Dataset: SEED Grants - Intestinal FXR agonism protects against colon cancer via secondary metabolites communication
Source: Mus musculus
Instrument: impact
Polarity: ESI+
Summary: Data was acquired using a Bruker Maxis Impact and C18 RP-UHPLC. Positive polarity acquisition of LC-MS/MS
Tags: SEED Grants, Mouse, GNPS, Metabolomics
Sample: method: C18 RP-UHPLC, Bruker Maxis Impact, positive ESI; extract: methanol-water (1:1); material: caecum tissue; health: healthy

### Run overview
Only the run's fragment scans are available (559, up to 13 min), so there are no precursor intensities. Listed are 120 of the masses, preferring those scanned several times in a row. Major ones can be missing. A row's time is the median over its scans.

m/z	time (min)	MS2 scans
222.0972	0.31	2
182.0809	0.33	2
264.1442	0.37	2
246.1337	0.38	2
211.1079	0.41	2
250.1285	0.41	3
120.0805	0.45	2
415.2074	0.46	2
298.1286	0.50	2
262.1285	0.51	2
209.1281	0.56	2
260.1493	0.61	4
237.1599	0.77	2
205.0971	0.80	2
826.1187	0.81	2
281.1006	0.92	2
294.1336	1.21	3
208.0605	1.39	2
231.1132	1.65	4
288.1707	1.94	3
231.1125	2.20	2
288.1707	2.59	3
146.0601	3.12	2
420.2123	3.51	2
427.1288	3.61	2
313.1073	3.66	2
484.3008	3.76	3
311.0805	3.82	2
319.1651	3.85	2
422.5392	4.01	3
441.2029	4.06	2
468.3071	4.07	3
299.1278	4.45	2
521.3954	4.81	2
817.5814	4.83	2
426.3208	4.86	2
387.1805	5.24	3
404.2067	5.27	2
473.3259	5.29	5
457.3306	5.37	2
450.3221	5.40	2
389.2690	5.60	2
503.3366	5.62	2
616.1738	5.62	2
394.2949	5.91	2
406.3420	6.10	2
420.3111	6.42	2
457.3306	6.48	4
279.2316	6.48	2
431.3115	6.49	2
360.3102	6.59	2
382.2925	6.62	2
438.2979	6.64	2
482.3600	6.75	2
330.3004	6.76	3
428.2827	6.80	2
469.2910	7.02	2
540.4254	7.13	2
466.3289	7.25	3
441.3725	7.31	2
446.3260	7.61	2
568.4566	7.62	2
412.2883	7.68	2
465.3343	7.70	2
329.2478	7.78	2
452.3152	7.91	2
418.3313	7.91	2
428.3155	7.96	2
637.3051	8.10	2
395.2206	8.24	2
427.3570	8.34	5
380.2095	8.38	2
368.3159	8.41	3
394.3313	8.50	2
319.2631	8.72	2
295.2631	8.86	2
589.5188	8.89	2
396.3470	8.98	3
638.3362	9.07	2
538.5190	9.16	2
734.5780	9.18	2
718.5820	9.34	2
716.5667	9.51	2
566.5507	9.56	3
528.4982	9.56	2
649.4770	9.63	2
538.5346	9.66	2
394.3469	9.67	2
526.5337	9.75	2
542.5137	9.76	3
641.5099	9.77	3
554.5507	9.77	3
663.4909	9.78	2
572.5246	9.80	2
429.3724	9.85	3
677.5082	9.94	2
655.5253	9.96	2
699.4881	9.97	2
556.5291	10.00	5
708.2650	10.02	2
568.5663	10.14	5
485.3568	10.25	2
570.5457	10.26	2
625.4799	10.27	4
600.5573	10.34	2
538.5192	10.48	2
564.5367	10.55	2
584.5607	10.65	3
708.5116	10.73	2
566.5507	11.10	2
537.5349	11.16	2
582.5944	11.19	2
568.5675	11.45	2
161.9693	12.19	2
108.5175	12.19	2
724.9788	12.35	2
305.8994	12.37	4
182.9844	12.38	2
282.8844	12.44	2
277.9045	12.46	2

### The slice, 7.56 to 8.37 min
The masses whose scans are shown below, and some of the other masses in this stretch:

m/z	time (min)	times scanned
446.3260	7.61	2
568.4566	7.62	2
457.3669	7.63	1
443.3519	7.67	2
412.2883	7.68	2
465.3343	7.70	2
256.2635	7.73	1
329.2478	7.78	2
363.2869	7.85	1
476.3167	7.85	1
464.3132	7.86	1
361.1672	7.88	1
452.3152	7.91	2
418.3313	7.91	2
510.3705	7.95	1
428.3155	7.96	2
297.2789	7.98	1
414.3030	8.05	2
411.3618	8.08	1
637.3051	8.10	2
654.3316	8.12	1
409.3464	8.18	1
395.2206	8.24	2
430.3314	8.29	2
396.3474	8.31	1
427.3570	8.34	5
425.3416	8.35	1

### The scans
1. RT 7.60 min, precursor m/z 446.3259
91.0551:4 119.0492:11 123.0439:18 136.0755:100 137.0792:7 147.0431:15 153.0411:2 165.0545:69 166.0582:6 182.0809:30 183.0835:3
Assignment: The ion is C27H44NO4+. Confidence 1.00.
Peaks:
  119.0492 C8H7O+
  123.0439 C7H7O2+
  136.0755 C8H10NO+
  147.0431 C9H7O2+
  165.0545 C9H9O3+
  182.0809 C9H12NO3+

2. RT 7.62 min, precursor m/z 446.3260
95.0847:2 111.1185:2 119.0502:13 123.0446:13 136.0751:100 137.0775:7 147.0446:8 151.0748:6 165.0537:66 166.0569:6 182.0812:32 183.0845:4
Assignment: The ion is C27H44NO4+. Confidence 1.00. Likely class: Carboxylic acids and derivatives.
Peaks:
  123.0446 C7H7O2+
  136.0751 C8H10NO+
  147.0446 C9H7O2+
  151.0748 C9H11O2+
  165.0537 C9H9O3+
  182.0812 C9H12NO3+

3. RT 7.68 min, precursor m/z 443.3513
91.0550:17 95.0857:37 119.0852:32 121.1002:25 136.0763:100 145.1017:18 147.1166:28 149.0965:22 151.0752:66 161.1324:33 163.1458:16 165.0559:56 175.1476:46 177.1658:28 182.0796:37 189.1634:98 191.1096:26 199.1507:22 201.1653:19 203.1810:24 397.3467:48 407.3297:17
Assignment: C29H47O3+; most likely C29H46O3 as [M+H]+. No structure assigned. Confidence 0.83.
Chance of each structure for C29H46O3 [M+H]+:
  CC(=O)C1CCC2(C=O)CCC3(C)C(CCC4C5(C)CCC(O)C(C)(C)C5CCC43C)C12 7%
  C=C(C)C1CCC2(C(=O)O)CCC3(C)C(CCC4C5(C)CC(O)C(C)(C)C5CCC43C)C12 6%
  CC1CCC23COC4(CCC5C6(C)CCC(O)C(C)(C)C6CCC5(C)C4(C)CC2=O)C3C1 4%
  none of these 83%
Peaks:
  91.0550 C7H7+
  95.0857 C7H11+
  119.0852 C9H11+
  121.1002 C9H13+
  145.1017 C11H13+
  147.1166 C11H15+
  149.0965 C10H13O+
  151.0752 C9H11O2+
  161.1324 C12H17+
  175.1476 C13H19+
  189.1634 C14H21+
  397.3467 C28H45O+ (CH2O2 lost)
  407.3297 C29H43O+ (2 H2O lost)

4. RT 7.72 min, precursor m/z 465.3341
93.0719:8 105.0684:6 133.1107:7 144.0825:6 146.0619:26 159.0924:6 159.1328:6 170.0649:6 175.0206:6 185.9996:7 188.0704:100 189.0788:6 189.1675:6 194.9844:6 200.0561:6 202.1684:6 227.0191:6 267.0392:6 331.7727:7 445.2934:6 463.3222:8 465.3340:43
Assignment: Elutes with scan 3, and together they fit one molecule, C29H46O3, as [M+H]+ there and [M+Na]+ here. The ion is then C29H46NaO3+.

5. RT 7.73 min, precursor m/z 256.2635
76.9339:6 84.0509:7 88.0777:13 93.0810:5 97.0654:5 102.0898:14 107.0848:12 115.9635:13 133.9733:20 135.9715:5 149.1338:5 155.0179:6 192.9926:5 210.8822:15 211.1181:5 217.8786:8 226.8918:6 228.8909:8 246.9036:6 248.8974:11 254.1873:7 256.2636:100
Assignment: Best ion formula, uncertain: C16H34NO+.

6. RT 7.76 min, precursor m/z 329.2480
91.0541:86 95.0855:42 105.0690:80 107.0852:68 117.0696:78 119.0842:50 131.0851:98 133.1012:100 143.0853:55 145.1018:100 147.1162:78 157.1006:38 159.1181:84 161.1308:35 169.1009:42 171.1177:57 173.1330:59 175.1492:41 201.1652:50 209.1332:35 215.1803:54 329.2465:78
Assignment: The ion is C22H33O2+. Confidence 1.00.
Peaks:
  91.0541 C7H7+
  95.0855 C7H11+
  105.0690 C8H9+
  107.0852 C8H11+
  117.0696 C9H9+
  131.0851 C10H11+
  133.1012 C10H13+
  143.0853 C11H11+
  145.1018 C11H13+
  147.1162 C11H15+
  157.1006 C12H13+
  169.1009 C13H13+
  173.1330 C13H17+
  329.2465 precursor

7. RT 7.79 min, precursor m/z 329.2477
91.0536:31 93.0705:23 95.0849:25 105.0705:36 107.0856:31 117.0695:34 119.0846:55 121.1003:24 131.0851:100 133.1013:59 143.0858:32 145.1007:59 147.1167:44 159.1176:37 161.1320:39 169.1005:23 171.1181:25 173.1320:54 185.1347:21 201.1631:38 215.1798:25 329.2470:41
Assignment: The ion is C22H33O2+. Confidence 1.00.
Peaks:
  91.0536 C7H7+
  93.0705 C7H9+
  95.0849 C7H11+
  105.0705 C8H9+
  107.0856 C8H11+
  117.0695 C9H9+
  119.0846 C9H11+
  121.1003 C9H13+
  131.0851 C10H11+
  133.1013 C10H13+
  143.0858 C11H11+
  145.1007 C11H13+
  147.1167 C11H15+
  161.1320 C12H17+
  169.1005 C13H13+
  173.1320 C13H17+
  201.1631 C15H21+
  215.1798 C16H23+
  329.2470 precursor

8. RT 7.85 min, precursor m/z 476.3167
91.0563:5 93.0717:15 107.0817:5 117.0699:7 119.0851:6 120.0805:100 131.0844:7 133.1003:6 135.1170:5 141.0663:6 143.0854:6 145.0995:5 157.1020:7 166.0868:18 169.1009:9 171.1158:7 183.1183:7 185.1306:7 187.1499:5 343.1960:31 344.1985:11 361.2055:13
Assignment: A weak lead: FA 22:6 amide of phenylalanine, C31H41NO3, [M+H]+. Confidence 0.53.
Peaks:
  117.0699 C9H9+
  119.0851 C9H11+
  120.0805 C8H10N+
  131.0844 C10H11+
  133.1003 C10H13+
  135.1170 C10H15+
  143.0854 C11H11+
  166.0868 C9H12NO2+
  169.1009 C13H13+
  171.1158 C13H15+

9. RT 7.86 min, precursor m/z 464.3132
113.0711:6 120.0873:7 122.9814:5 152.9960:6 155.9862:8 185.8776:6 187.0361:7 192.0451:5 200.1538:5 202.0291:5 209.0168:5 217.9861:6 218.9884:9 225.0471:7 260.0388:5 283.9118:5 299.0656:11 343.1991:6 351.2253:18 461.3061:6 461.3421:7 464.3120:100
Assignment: The ion is C28H43NNaO3+. Another ion of the same compound would help confirm this.

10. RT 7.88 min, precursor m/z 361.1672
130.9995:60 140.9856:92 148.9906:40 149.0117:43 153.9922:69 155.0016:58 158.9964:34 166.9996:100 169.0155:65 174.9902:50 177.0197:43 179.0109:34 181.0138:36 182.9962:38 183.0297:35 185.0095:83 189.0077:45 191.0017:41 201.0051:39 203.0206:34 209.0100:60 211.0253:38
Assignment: Likely metal adduct ion. Confidence 0.82.

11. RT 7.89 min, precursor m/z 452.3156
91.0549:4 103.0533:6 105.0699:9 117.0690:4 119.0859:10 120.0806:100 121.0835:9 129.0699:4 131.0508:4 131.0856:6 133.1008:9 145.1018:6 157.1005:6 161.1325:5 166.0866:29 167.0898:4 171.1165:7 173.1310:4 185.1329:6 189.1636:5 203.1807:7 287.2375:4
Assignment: FA 20:4 amide of phenylalanine, C29H41NO3, [M+H]+ (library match). The chain is known only by its carbons and double bonds.
Peaks:
  91.0549 C7H7+
  103.0533 C8H7+
  105.0699 C8H9+
  117.0690 C9H9+
  119.0859 C9H11+
  120.0806 C8H10N+
  129.0699 C10H9+
  131.0856 C10H11+
  133.1008 C10H13+
  145.1018 C11H13+
  157.1005 C12H13+
  161.1325 C12H17+
  166.0866 C9H12NO2+
  171.1165 C13H15+
  185.1329 C14H17+
  189.1636 C14H21+
  287.2375 C20H31O+

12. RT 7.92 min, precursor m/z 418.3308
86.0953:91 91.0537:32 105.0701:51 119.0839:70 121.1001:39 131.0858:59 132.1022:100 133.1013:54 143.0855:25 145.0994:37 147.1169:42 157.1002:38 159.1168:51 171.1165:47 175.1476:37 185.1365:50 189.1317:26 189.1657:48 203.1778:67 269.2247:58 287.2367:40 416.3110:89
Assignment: C26H44NO3+; most likely C26H43NO3 as [M+H]+. No structure assigned. Confidence 0.89.
Peaks:
  86.0953 C5H12N+
  91.0537 C7H7+
  105.0701 C8H9+
  121.1001 C9H13+
  131.0858 C10H11+
  132.1022 C6H14NO2+
  133.1013 C10H13+
  143.0855 C11H11+
  147.1169 C11H15+
  157.1002 C12H13+
  159.1168 C12H15+
  171.1165 C13H15+
  175.1476 C13H19+
  269.2247 C20H29+
  287.2367 C20H31O+

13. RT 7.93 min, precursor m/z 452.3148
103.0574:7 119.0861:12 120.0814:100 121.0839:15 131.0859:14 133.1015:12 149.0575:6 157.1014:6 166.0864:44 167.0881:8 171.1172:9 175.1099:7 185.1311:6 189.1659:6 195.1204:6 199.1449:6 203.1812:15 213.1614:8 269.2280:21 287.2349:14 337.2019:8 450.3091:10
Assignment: A weak lead: FA 20:4 amide of phenylalanine, C29H41NO3, [M+H]+. Confidence 0.59.
Peaks:
  119.0861 C9H11+
  120.0814 C8H10N+
  131.0859 C10H11+
  133.1015 C10H13+
  157.1014 C12H13+
  166.0864 C9H12NO2+
  171.1172 C13H15+

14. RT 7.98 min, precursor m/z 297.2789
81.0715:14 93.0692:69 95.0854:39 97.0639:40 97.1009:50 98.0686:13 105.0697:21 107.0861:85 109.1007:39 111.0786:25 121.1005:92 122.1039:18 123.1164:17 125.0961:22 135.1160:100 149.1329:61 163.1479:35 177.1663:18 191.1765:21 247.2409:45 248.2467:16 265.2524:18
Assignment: C19H37O2+; most likely C19H36O2 as [M+H]+. No structure assigned. Confidence 0.81.
Peaks:
  93.0692 C7H9+
  95.0854 C7H11+
  97.0639 C6H9O+
  97.1009 C7H13+
  105.0697 C8H9+
  107.0861 C8H11+
  109.1007 C8H13+
  121.1005 C9H13+
  123.1164 C9H15+
  125.0961 C8H13O+
  135.1160 C10H15+
  149.1329 C11H17+
  163.1479 C12H19+
  247.2409 C18H31+
  265.2524 C18H33O+ (CH4O lost)

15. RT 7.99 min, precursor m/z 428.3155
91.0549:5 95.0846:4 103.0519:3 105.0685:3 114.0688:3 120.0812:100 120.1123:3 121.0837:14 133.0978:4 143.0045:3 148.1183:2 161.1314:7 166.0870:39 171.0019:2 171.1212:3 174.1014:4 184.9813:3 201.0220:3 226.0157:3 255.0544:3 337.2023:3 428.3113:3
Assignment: C27H42NO3+; most likely C27H41NO3 as [M+H]+. No structure assigned. Confidence 0.87. Likely class: Carboxylic acids and derivatives. This scan alone may not settle the call.
Peaks:
  91.0549 C7H7+
  95.0846 C7H11+
  120.0812 C8H10N+
  161.1314 C12H17+
  166.0870 C9H12NO2+
  428.3113 precursor

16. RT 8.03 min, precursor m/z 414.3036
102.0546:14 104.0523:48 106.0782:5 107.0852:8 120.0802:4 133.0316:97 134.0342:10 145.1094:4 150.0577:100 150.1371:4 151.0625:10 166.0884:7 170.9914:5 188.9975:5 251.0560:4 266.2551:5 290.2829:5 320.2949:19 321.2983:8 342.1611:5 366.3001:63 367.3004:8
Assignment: C23H43NO3S, [M+H]+: FA 18:1 amide of methionine or an isomer (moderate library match).
Peaks:
  102.0546 C4H8NO2+
  104.0523 C4H10NS+
  107.0852 C8H11+
  120.0802 C8H10N+
  133.0316 C5H9O2S+
  150.0577 C5H12NO2S+
  290.2829 C20H36N+
  320.2949 C21H38NO+ (C2H6O2S lost)
  366.3001 C22H40NO3+ (CH4S lost)

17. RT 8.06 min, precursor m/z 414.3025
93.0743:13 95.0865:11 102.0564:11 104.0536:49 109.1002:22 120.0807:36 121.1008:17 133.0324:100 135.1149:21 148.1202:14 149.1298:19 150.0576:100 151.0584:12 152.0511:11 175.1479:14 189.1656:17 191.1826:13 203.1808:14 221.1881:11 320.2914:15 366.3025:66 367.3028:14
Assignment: Likely the lipid FA 18:1 amide of methionine (C23H43NO3S, [M+H]+). This scan alone may not settle the call. Confidence 0.71.
Peaks:
  104.0536 C4H10NS+
  109.1002 C8H13+
  120.0807 C8H10N+
  121.1008 C9H13+
  133.0324 C5H9O2S+
  150.0576 C5H12NO2S+
  175.1479 C13H19+

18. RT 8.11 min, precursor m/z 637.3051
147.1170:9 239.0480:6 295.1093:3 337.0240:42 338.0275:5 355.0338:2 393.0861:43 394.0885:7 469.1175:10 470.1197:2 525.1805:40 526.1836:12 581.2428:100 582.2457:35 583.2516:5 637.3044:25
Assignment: Best ion formula, uncertain: C33H51O8P2+. Confidence 0.58.
Chance of each structure for C33H50O8P2 [M+H]+:
  CC(C)(C)c1ccc(OP2(=O)OCC3(CO2)COP(=O)(Oc2ccc(C(C)(C)C)cc2C(C)(C)C)OC3)c(C(C)(C)C)c1 47%
  none of these 53%
Peaks:
  147.1170 C11H15+
  393.0861 C15H23O8P2+
  469.1175 C21H27O8P2+
  525.1805 C25H35O8P2+
  581.2428 C29H43O8P2+ (C4H8 lost)
  637.3044 precursor

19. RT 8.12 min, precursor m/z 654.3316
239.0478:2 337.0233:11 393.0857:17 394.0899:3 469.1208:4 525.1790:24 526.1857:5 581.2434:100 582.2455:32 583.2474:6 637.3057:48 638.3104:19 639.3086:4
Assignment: Best ion formula, uncertain: C33H54NO8P2+. The call may need more than this one scan. Confidence 0.66.
Chance of each structure for C33H50O8P2 [M+NH4]+:
  CC(C)(C)c1ccc(OP2(=O)OCC3(CO2)COP(=O)(Oc2ccc(C(C)(C)C)cc2C(C)(C)C)OC3)c(C(C)(C)C)c1 34%
  none of these 66%
Peaks:
  337.0233 C11H15O8P2+
  393.0857 C15H23O8P2+
  525.1790 C25H35O8P2+
  581.2434 C29H43O8P2+ (C4H11N lost)
  637.3057 C33H51O8P2+ (NH3 lost)

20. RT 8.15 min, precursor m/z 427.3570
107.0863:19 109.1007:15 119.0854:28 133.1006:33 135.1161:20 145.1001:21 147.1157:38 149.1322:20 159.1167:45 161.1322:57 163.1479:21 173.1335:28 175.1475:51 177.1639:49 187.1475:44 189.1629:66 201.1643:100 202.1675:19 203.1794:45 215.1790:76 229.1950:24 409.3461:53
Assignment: The ion is C29H47O2+. Confidence 1.00.
Peaks:
  107.0863 C8H11+
  109.1007 C8H13+
  119.0854 C9H11+
  133.1006 C10H13+
  135.1161 C10H15+
  145.1001 C11H13+
  147.1157 C11H15+
  149.1322 C11H17+
  159.1167 C12H15+
  161.1322 C12H17+
  163.1479 C12H19+
  175.1475 C13H19+
  177.1639 C13H21+
  187.1475 C14H19+
  189.1629 C14H21+
  201.1643 C15H21+
  203.1794 C15H23+
  215.1790 C16H23+
  229.1950 C17H25+
  409.3461 C29H45O+ (H2O lost)

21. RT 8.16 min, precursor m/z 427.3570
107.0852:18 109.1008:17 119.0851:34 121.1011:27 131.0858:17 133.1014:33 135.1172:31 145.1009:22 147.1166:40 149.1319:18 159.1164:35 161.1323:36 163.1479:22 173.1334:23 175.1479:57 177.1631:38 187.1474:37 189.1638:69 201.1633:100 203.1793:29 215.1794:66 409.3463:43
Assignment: The ion is C29H47O2+. Confidence 1.00.
Peaks:
  107.0852 C8H11+
  109.1008 C8H13+
  119.0851 C9H11+
  121.1011 C9H13+
  131.0858 C10H11+
  133.1014 C10H13+
  135.1172 C10H15+
  145.1009 C11H13+
  147.1166 C11H15+
  149.1319 C11H17+
  159.1164 C12H15+
  161.1323 C12H17+
  163.1479 C12H19+
  175.1479 C13H19+
  177.1631 C13H21+
  187.1474 C14H19+
  189.1638 C14H21+
  201.1633 C15H21+
  203.1793 C15H23+
  215.1794 C16H23+
  409.3463 C29H45O+ (H2O lost)

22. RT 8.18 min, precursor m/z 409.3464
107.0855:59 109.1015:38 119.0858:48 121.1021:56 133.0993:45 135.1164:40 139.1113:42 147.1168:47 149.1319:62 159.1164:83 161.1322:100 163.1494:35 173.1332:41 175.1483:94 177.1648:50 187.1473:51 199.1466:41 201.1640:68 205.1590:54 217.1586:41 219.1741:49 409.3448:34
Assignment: The ion is C29H45O+. This scan alone may not settle the call. Confidence 0.98.
Peaks:
  107.0855 C8H11+
  109.1015 C8H13+
  119.0858 C9H11+
  135.1164 C10H15+
  139.1113 C9H15O+
  147.1168 C11H15+
  149.1319 C11H17+
  159.1164 C12H15+
  161.1322 C12H17+
  173.1332 C13H17+
  175.1483 C13H19+
  187.1473 C14H19+
  201.1640 C15H21+
  205.1590 C14H21O+
  217.1586 C15H21O+
  219.1741 C15H23O+
  409.3448 precursor

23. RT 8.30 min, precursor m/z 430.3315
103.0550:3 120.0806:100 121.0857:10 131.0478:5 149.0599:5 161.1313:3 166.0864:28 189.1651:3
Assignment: C27H44NO3+; most likely C27H43NO3 as [M+H]+. No structure assigned. Confidence 0.99. Likely class: Carboxylic acids and derivatives.
Peaks:
  120.0806 C8H10N+
  149.0599 C9H9O2+
  166.0864 C9H12NO2+

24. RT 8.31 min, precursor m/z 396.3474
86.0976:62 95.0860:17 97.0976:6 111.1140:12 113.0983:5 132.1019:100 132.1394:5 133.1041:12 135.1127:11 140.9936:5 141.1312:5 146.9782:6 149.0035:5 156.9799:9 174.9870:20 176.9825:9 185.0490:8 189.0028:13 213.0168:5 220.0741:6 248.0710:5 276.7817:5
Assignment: Likely the lipid FA 18:1 amide of leucine (C24H45NO3, [M+H]+).

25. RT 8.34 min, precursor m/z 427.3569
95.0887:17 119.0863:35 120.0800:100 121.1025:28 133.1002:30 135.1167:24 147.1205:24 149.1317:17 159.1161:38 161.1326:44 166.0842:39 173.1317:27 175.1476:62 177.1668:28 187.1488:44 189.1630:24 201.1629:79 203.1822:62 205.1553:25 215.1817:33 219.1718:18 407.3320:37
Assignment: Small ions: 173.1317 C13H17+, 161.1326 C12H17+, 159.1161 C12H15+, 149.1317 C11H17+, 135.1167 C10H15+, 133.1002 C10H13+, 120.0800 C8H10N+.

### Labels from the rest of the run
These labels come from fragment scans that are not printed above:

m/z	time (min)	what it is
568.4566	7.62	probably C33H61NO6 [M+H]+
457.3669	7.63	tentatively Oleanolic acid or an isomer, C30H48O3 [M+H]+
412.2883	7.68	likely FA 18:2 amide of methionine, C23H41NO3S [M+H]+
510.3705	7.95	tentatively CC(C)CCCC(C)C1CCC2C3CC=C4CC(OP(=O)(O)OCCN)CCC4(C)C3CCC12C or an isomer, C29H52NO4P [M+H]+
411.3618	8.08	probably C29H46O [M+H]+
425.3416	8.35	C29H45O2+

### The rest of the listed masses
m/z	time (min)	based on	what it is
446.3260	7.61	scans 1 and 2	C27H44NO4+
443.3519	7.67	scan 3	probably C29H46O3 [M+H]+
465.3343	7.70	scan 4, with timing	probably [M+Na]+ of the molecule that gives 443.3519 (C29H46O3)
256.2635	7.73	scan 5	tentatively C16H34NO+
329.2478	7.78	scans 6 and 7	C22H33O2+
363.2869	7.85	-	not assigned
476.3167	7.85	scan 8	tentatively FA 22:6 amide of phenylalanine, C31H41NO3 [M+H]+
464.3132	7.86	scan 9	probably C28H43NNaO3+
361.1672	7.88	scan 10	probably a metal adduct ion
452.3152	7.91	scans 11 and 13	putatively FA 20:4 amide of phenylalanine, C29H41NO3 [M+H]+
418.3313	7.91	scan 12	probably C26H43NO3 [M+H]+
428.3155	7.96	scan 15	probably C27H41NO3 [M+H]+
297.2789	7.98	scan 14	probably C19H36O2 [M+H]+
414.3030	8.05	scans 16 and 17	likely FA 18:1 amide of methionine, C23H43NO3S [M+H]+
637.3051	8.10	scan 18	tentatively C33H51O8P2+
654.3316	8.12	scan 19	tentatively C33H54NO8P2+
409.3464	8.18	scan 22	probably C29H45O+
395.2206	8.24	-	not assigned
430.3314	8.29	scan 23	probably C27H43NO3 [M+H]+
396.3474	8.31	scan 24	likely FA 18:1 amide of leucine, C24H45NO3 [M+H]+
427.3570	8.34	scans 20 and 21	C29H47O2+

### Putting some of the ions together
- At 7.67 min, 2 masses probably come from one molecule, C29H46O3: 443.3519 [M+H]+ and 465.3343 [M+Na]+.